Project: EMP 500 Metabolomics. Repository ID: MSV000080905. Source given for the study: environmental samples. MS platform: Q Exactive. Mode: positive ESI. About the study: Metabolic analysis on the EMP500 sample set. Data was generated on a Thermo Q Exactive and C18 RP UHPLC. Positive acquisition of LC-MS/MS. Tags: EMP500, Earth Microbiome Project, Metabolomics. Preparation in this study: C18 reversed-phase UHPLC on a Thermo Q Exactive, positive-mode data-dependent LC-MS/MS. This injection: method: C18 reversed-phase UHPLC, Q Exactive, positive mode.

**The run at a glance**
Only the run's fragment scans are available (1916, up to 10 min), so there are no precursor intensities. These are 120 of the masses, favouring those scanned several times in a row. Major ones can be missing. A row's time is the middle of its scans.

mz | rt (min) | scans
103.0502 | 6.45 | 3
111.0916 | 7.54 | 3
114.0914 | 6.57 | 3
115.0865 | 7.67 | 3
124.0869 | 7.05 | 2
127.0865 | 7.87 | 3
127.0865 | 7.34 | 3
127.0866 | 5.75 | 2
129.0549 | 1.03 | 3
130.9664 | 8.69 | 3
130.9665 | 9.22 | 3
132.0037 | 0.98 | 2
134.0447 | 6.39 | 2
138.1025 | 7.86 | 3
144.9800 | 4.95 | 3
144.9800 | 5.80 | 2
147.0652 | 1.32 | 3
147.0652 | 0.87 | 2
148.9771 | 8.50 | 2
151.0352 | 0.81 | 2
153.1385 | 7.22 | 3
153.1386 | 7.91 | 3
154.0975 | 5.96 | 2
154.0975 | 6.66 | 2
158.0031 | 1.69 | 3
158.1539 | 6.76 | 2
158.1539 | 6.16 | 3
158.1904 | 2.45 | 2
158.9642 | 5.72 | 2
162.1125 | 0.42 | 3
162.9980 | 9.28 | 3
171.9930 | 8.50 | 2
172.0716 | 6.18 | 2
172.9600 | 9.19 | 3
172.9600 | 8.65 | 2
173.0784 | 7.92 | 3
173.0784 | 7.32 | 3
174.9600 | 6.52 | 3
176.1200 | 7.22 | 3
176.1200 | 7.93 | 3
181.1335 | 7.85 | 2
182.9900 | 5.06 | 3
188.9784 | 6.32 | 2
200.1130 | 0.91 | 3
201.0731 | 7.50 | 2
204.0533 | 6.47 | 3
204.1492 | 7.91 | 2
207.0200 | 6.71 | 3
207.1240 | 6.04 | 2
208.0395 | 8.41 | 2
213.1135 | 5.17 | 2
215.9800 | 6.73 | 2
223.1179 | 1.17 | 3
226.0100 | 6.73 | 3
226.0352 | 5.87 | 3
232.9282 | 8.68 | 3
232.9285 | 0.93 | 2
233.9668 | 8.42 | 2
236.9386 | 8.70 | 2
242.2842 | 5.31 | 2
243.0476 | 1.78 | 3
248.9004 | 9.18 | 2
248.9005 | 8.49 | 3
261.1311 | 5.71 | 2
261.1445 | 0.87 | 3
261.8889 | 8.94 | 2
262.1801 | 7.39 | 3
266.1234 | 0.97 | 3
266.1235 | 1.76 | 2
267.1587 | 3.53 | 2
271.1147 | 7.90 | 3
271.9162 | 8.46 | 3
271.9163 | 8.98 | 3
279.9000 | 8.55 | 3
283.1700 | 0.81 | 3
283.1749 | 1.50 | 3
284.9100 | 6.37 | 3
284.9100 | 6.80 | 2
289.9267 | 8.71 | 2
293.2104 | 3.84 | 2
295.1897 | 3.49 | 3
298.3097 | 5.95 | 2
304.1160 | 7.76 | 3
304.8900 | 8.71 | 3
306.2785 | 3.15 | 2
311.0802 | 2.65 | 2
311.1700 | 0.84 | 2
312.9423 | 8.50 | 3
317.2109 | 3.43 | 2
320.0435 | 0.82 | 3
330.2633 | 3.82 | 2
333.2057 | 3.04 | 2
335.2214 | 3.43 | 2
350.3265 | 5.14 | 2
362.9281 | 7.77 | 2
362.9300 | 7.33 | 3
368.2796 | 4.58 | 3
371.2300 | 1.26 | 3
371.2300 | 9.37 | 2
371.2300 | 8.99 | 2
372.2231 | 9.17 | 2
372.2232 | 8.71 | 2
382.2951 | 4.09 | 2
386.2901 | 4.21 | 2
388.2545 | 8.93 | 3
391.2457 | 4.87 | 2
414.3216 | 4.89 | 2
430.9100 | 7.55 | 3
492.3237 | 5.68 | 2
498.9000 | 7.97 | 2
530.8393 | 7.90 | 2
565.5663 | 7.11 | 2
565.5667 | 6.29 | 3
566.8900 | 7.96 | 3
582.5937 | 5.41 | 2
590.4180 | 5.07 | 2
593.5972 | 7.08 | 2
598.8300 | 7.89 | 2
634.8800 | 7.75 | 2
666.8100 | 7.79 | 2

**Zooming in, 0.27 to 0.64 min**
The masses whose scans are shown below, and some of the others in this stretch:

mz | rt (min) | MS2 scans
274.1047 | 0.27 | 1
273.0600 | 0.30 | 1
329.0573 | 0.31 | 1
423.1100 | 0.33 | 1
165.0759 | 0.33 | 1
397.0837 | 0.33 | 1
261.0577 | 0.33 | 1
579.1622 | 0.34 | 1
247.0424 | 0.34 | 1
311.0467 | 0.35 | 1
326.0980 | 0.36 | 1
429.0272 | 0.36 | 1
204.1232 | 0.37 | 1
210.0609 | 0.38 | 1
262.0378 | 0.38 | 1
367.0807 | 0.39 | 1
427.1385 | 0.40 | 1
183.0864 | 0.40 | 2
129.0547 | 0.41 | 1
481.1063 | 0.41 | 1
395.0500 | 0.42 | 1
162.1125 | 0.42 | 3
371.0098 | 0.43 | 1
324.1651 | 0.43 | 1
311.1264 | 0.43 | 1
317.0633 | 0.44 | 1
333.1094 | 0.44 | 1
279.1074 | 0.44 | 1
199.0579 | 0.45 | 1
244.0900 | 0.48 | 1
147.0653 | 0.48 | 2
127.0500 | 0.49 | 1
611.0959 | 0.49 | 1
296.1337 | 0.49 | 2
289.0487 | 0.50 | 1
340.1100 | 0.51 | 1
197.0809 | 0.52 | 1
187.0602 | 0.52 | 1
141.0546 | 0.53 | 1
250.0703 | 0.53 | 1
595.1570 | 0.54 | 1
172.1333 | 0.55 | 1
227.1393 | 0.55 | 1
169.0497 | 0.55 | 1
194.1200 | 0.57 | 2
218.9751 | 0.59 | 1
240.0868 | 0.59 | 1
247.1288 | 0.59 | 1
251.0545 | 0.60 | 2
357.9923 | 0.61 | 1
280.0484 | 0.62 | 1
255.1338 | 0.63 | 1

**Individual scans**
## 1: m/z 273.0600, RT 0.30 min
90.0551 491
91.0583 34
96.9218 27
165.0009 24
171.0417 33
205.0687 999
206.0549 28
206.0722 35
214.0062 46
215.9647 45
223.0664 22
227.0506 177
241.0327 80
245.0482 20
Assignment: Ion formula probably C10H10N4NaO4+. Another ion of the same compound would help confirm this.

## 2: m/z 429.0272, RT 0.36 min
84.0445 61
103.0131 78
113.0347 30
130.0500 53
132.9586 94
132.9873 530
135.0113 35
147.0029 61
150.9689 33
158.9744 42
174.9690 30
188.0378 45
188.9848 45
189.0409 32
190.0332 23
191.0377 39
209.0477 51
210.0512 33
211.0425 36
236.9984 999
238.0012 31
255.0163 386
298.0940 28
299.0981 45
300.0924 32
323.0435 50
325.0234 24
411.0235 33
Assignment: Small ions: 130.0500 C5H8NO3+, 84.0445 C4H6NO+.

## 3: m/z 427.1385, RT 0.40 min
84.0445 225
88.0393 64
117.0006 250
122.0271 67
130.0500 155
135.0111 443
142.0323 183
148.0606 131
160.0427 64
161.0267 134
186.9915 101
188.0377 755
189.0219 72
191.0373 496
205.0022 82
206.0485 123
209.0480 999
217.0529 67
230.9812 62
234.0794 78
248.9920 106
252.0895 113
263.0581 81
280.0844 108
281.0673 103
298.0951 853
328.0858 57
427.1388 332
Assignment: Mass differences fit C5H7NO3 to 298.0951. Small ions: 130.0500 C5H8NO3+, 88.0393 C3H6NO2+, 84.0445 C4H6NO+. Commonly read as 84.0445 (glutamate or glutamine fragment), though other structures fit. Formula candidates: C15H27N2O10S+ 0.18.

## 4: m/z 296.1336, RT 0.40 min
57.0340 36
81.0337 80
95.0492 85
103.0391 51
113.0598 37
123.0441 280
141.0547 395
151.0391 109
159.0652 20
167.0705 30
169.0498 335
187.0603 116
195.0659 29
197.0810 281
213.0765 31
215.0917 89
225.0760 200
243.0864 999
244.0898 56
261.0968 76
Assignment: Tentatively the lipid MG 8:2;O4 (C11H18O8, [M+NH4]+). Confidence 0.56.
Assigned peaks:
261.0968 = C11H17O7+ loss of H2O + NH3
243.0864 = C11H15O6+ loss of 2 H2O + NH3
225.0760 = C11H13O5+
215.0917 = C10H15O5+
197.0810 = C10H13O4+
187.0603 = C8H11O5+
169.0498 = C8H9O4+
151.0391 = C8H7O3+
141.0547 = C7H9O3+
123.0441 = C7H7O2+
103.0391 = C4H7O3+ loss of C7H15NO5
95.0492 = C6H7O+
81.0337 = C5H5O+

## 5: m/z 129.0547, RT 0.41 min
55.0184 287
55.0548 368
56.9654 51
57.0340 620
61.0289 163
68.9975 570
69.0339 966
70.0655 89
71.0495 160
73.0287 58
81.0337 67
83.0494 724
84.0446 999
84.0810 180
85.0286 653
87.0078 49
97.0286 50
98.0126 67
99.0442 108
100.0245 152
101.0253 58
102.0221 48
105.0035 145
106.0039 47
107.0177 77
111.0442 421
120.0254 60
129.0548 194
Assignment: Mass differences fit H2O to 111.0442, CH2O2 to 83.0494, C2H4O2 to 69.0339, C2H2O3 to 55.0548. Small ions: 111.0442 C6H7O2+, 99.0442 C5H7O2+, 85.0286 C4H5O2+, 84.0446 C4H6NO+, 83.0494 C5H7O+, 81.0337 C5H5O+, 73.0287 C3H5O2+, 71.0495 C4H7O+, 69.0339 C4H5O+, 61.0289 C2H5O2+, 57.0340 C3H5O+, 55.0548 C4H7+, 55.0184 C3H3O+. Commonly read as 84.0446 (glutamate or glutamine fragment), though other structures fit.

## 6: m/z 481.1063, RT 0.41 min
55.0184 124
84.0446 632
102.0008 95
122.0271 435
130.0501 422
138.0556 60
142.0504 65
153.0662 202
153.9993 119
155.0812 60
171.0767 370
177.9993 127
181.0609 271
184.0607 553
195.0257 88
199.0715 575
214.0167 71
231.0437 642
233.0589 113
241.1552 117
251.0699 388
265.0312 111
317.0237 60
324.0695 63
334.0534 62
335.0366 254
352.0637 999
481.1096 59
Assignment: Mass differences fit C5H7NO3 to 352.0637. Small ions: 171.0767 C7H11N2O3+, 153.0662 C7H9N2O2+, 142.0504 C6H8NO3+, 138.0556 C7H8NO2+, 130.0501 C5H8NO3+, 84.0446 C4H6NO+, 55.0184 C3H3O+. Commonly read as 84.0446 (glutamate or glutamine fragment), though other structures fit. Formula candidates: C24H21N2O7S+ 0.32.

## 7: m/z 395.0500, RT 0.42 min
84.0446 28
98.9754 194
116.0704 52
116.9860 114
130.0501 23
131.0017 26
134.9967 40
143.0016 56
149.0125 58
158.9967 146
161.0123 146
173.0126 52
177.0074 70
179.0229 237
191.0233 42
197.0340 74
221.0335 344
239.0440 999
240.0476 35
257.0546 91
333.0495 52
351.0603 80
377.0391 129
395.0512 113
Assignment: Mass differences fit H2O to 377.0391. Small ions: 116.0704 C5H10NO2+. Formula candidates: C11H15N4O10S+ 0.25.

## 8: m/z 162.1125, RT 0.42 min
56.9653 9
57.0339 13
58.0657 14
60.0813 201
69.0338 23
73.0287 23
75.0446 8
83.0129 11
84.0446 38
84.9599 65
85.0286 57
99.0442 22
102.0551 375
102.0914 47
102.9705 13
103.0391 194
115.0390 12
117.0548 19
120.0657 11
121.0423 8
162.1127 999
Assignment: [M]+ of C7H16NO3, probably Carnitine, C[N+](C)(C)CC(O)CC(=O)O. Confidence 0.77.
Assigned peaks:
162.1127 = precursor
117.0548 = C5H9O3+ loss of C2H7N
103.0391 = C4H7O3+ from *CC(O)CC(=O)O
102.0914 = C5H12NO+ loss of C2H4O2
102.0551 = C4H8NO2+ loss of C3H8O
99.0442 = C5H7O2+
85.0286 = C4H5O2+ acylcarnitine marker
84.0446 = C4H6NO+
73.0287 = C3H5O2+ loss of C4H11NO
69.0338 = C4H5O+
60.0813 = C3H10N+ protonated trimethylamine
Chance of each structure for C7H16NO3 [M]+:
77% Carnitine, C[N+](C)(C)CC(O)CC(=O)O
3% C[N+](C)(C)CC(O)C(=O)CO (in silico)
20% none of these

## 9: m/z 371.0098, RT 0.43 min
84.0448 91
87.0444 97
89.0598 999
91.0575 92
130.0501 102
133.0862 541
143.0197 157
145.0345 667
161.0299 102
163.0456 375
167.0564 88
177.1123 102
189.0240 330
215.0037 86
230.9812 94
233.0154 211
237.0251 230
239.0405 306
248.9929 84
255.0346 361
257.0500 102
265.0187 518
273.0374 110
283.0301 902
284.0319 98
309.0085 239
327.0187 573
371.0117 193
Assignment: Small ions: 167.0564 C6H7N4O2+, 133.0862 C6H13O3+, 130.0501 C5H8NO3+, 89.0598 C4H9O2+, 87.0444 C4H7O2+, 84.0448 C4H6NO+. Commonly read as 133.0862 (polyethylene glycol unit), 89.0598 (polyethylene glycol unit), though other structures fit.

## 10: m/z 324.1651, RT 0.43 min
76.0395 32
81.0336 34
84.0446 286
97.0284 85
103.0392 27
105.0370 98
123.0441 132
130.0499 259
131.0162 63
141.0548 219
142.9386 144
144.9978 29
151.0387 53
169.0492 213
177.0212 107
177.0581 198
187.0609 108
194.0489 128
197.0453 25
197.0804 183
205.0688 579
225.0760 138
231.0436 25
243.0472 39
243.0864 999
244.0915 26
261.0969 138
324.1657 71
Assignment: Small ions: 130.0499 C5H8NO3+, 123.0441 C7H7O2+, 97.0284 C5H5O2+, 84.0446 C4H6NO+. Commonly read as 84.0446 (glutamate or glutamine fragment), though other structures fit.

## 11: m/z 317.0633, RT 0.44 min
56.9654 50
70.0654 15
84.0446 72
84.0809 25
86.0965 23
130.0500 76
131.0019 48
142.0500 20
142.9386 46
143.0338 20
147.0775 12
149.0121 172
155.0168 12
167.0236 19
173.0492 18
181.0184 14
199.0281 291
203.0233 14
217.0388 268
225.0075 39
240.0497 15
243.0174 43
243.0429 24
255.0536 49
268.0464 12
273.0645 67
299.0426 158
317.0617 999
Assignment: Elutes with scan 4, and the two masses fit one molecule, C11H18O8, as [M+NH4]+ there and [M+K]+ here. That would make the ion C11H18KO8+.

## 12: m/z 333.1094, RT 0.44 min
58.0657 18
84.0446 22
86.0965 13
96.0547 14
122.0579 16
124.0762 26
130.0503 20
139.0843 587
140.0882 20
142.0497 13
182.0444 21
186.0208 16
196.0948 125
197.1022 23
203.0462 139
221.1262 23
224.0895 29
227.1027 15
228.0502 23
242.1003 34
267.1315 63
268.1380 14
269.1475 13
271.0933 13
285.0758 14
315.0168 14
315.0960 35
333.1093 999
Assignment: Likely formula C11H22N2O6S ([M+Na]+, ion C11H22N2NaO6S+). Confidence 0.86. Class: Carboxylic acids and derivatives.
Assigned peaks:
333.1093 = precursor
267.1315 = C11H20N2NaO4+ loss of H2O2S
242.1003 = C9H17NNaO5+ loss of C2H5NOS
224.0895 = C9H15NNaO4+ loss of C2H7NO2S
203.0462 = C5H12N2NaO3S+ loss of C6H10O3
196.0948 = C8H15NNaO3+ loss of C3H7NO3S
139.0843 = C5H12N2NaO+ loss of C6H10O5S
124.0762 = C7H10NO+
Chance of each structure for C11H22N2O6S [M+Na]+:
22% CC(C)(CO)C(O)C(=O)NCCC(=O)NCCS(=O)O (in silico)
78% none of these

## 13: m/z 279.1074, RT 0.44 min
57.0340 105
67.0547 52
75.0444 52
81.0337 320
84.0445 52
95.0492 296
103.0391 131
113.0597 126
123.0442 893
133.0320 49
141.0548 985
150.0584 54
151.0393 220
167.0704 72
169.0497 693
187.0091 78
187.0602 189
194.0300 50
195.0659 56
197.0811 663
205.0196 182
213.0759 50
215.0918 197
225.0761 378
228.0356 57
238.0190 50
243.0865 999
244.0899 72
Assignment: Comes out with scan 4, and the two masses fit one molecule, C11H18O8, as [M+NH4]+ there and [M+H]+ here. The ion is then C11H19O8+.
Assigned peaks:
243.0865 = C11H15O6+ loss of 2 H2O
225.0761 = C11H13O5+ loss of 3 H2O
215.0918 = C10H15O5+ loss of CH2O2 + H2O
213.0759 = C10H13O5+
197.0811 = C10H13O4+
195.0659 = C10H11O4+
187.0602 = C8H11O5+ loss of C3H8O3
169.0497 = C8H9O4+
167.0704 = C9H11O3+
151.0393 = C8H7O3+
141.0548 = C7H9O3+ loss of C4H10O5
123.0442 = C7H7O2+
113.0597 = C6H9O2+ loss of C5H10O6
103.0391 = C4H7O3+ loss of C7H12O5
95.0492 = C6H7O+ loss of C5H12O7
81.0337 = C5H5O+ loss of C6H14O7
75.0444 = C3H7O2+
67.0547 = C5H7+
57.0340 = C3H5O+

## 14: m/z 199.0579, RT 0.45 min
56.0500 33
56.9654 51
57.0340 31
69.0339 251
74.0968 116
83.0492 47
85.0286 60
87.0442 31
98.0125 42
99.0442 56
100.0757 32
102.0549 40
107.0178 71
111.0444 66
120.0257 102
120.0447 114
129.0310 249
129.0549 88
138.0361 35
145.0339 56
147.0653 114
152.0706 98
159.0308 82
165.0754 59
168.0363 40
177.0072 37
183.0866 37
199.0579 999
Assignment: The ion is C7H12NaO5+. A better scan would help confirm this.

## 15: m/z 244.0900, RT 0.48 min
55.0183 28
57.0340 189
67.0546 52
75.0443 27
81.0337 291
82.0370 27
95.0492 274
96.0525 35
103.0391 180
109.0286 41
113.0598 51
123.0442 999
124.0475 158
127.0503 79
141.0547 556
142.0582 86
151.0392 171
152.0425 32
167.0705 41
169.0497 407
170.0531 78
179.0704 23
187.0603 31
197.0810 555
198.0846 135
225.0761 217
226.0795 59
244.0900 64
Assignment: Small ions: 103.0391 C4H7O3+, 57.0340 C3H5O+.

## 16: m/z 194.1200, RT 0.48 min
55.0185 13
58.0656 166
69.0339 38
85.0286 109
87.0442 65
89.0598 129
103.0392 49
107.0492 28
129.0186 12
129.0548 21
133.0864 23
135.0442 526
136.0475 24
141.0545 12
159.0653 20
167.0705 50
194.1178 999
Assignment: Likely formula C11H15NO2 ([M+H]+, ion C11H16NO2+). Confidence 0.80.
Assigned peaks:
194.1178 = precursor
135.0442 = C8H7O2+ loss of C3H9N
107.0492 = C7H7O+ loss of C4H9NO
87.0442 = C4H7O2+ loss of C7H9N
85.0286 = C4H5O2+ loss of C7H11N
69.0339 = C4H5O+ loss of C7H11NO
58.0656 = C3H8N+ loss of C8H8O2
Chance of each structure for C11H15NO2 [M+H]+:
20% Butyl 4-aminobenzoate, CCCCOC(=O)c1ccc(N)cc1
4% pentyl pyridine-4-carboxylate, CCCCCOC(=O)c1ccncc1
76% none of these

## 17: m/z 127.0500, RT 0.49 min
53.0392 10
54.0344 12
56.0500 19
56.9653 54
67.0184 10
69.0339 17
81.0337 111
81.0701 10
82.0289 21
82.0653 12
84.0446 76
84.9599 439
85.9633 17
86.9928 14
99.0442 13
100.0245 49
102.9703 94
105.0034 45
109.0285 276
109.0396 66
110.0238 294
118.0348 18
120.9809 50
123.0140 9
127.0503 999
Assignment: The ion is C5H7N2O2+.

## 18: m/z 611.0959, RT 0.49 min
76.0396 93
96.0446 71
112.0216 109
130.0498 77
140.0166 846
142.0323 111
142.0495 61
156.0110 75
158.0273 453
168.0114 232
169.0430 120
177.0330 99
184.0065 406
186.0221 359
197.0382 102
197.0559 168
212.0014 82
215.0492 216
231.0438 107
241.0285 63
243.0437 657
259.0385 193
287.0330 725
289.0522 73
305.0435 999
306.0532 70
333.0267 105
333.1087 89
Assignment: Small ions: 142.0495 C6H8NO3+, 130.0498 C5H8NO3+, 96.0446 C5H6NO+, 76.0396 C2H6NO2+. Formula candidates: C28H23N2O12S+ 0.12.

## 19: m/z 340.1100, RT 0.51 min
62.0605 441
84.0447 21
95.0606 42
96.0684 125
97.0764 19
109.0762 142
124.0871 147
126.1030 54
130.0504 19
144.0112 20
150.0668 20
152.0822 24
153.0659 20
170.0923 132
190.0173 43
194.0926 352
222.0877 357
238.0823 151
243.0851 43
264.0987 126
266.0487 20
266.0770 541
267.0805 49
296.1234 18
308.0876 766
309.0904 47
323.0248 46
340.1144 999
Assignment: Small ions: 170.0923 C7H12N3O2+, 109.0762 C6H9N2+, 95.0606 C5H7N2+, 62.0605 C2H8NO+.

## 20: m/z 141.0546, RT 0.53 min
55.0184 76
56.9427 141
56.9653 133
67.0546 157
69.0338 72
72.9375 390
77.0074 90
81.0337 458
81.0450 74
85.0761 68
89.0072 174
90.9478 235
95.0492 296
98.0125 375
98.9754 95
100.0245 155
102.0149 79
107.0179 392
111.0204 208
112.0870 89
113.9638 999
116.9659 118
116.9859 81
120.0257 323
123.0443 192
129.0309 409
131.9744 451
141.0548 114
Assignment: Likely formula C7H8O3 ([M+H]+, ion C7H9O3+). Much of the strong signal is not assigned to this ion.

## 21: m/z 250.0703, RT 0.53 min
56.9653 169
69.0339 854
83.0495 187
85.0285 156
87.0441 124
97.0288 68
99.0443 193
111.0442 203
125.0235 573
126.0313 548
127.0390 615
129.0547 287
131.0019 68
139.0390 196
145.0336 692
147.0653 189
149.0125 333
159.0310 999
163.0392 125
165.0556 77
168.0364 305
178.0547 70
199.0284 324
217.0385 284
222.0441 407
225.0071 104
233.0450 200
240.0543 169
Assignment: Mass differences fit NH3 to 233.0450. Small ions: 139.0390 C7H7O3+, 129.0547 C6H9O3+, 127.0390 C6H7O3+, 125.0235 C6H5O3+, 111.0442 C6H7O2+, 99.0443 C5H7O2+, 97.0288 C5H5O2+, 87.0441 C4H7O2+, 85.0285 C4H5O2+, 83.0495 C5H7O+, 69.0339 C4H5O+.

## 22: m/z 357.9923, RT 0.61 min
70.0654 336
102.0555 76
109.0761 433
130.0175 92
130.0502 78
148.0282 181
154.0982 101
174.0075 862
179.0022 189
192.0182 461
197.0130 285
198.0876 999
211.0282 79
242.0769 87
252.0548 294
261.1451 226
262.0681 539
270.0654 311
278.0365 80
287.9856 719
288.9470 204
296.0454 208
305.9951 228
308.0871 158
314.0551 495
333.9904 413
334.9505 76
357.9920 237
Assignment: Reads as metal adduct ion. Confidence 0.52.

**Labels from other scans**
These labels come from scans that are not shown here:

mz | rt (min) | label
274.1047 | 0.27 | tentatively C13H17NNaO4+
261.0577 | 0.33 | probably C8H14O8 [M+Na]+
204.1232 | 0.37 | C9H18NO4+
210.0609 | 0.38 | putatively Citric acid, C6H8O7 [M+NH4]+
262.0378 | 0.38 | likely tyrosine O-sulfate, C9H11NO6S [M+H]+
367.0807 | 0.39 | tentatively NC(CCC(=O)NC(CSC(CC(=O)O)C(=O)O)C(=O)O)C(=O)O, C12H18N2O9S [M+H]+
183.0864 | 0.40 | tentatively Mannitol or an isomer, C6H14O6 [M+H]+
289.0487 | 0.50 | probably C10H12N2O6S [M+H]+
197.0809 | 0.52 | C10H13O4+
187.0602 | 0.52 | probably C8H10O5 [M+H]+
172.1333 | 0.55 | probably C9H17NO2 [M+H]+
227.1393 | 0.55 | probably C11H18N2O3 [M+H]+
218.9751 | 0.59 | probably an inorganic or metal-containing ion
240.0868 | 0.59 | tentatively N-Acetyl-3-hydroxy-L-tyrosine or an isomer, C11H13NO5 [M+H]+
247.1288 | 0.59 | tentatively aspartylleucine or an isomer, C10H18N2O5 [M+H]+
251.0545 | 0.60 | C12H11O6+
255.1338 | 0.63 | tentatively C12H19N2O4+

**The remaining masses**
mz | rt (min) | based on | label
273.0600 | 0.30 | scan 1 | tentatively C10H10N4NaO4+
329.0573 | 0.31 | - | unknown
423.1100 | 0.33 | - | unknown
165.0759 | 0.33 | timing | probably [M+H-H2O]+ of the molecule that gives 183.0864 (tentatively Mannitol or an isomer)
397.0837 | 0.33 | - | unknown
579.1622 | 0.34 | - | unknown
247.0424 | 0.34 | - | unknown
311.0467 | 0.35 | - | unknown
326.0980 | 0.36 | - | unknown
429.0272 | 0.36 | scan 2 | unknown
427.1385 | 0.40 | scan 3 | unknown
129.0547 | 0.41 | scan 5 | unknown
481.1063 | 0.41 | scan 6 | unknown
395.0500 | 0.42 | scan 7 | unknown
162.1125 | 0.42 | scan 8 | likely Carnitine, C7H16NO3 [M]+
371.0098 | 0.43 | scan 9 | unknown
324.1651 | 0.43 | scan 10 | unknown
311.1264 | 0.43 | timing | probably [M+H]+ of the molecule that gives 333.1094 (C11H22N2O6S)
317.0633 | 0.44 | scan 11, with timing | probably [M+K]+ of the molecule that gives 296.1337 (tentatively MG 8:2;O4)
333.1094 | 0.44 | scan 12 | probably C11H22N2O6S [M+Na]+
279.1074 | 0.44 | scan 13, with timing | probably [M+H]+ of the molecule that gives 296.1337 (tentatively MG 8:2;O4)
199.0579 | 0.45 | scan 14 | probably C7H12NaO5+
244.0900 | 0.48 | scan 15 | unknown
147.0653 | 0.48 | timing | probably [M+H-2H2O]+ of the molecule that gives 183.0864 (tentatively Mannitol or an isomer)
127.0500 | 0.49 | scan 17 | probably C5H7N2O2+
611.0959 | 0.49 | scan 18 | unknown
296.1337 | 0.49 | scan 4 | tentatively MG 8:2;O4, C11H18O8 [M+NH4]+
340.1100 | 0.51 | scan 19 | unknown
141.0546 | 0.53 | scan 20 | probably C7H8O3 [M+H]+ (the spectrum may be mixed)
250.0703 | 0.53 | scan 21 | unknown
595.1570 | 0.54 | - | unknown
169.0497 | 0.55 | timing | probably [M+H-H2O]+ of the molecule that gives 187.0602 (C8H10O5)
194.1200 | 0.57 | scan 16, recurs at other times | probably C11H15NO2 [M+H]+ (perhaps background, or a peak's tail)
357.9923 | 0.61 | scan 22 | probably a metal adduct ion
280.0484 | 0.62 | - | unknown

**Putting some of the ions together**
- At 0.40 min, 3 masses probably come from one molecule, tentatively Mannitol or an isomer (C6H14O6): 183.0864 [M+H]+, 165.0759 [M+H-H2O]+ and 147.0653 [M+H-2H2O]+.
- At 0.44 min, 2 masses probably come from one molecule, C11H22N2O6S: 333.1094 [M+Na]+ and 311.1264 [M+H]+.
- At 0.49 min, 3 masses probably come from one molecule, tentatively MG 8:2;O4 (C11H18O8): 296.1337 [M+NH4]+, 279.1074 [M+H]+ and 317.0633 [M+K]+.
- At 0.52 min, 2 masses probably come from one molecule, C8H10O5: 187.0602 [M+H]+ and 169.0497 [M+H-H2O]+.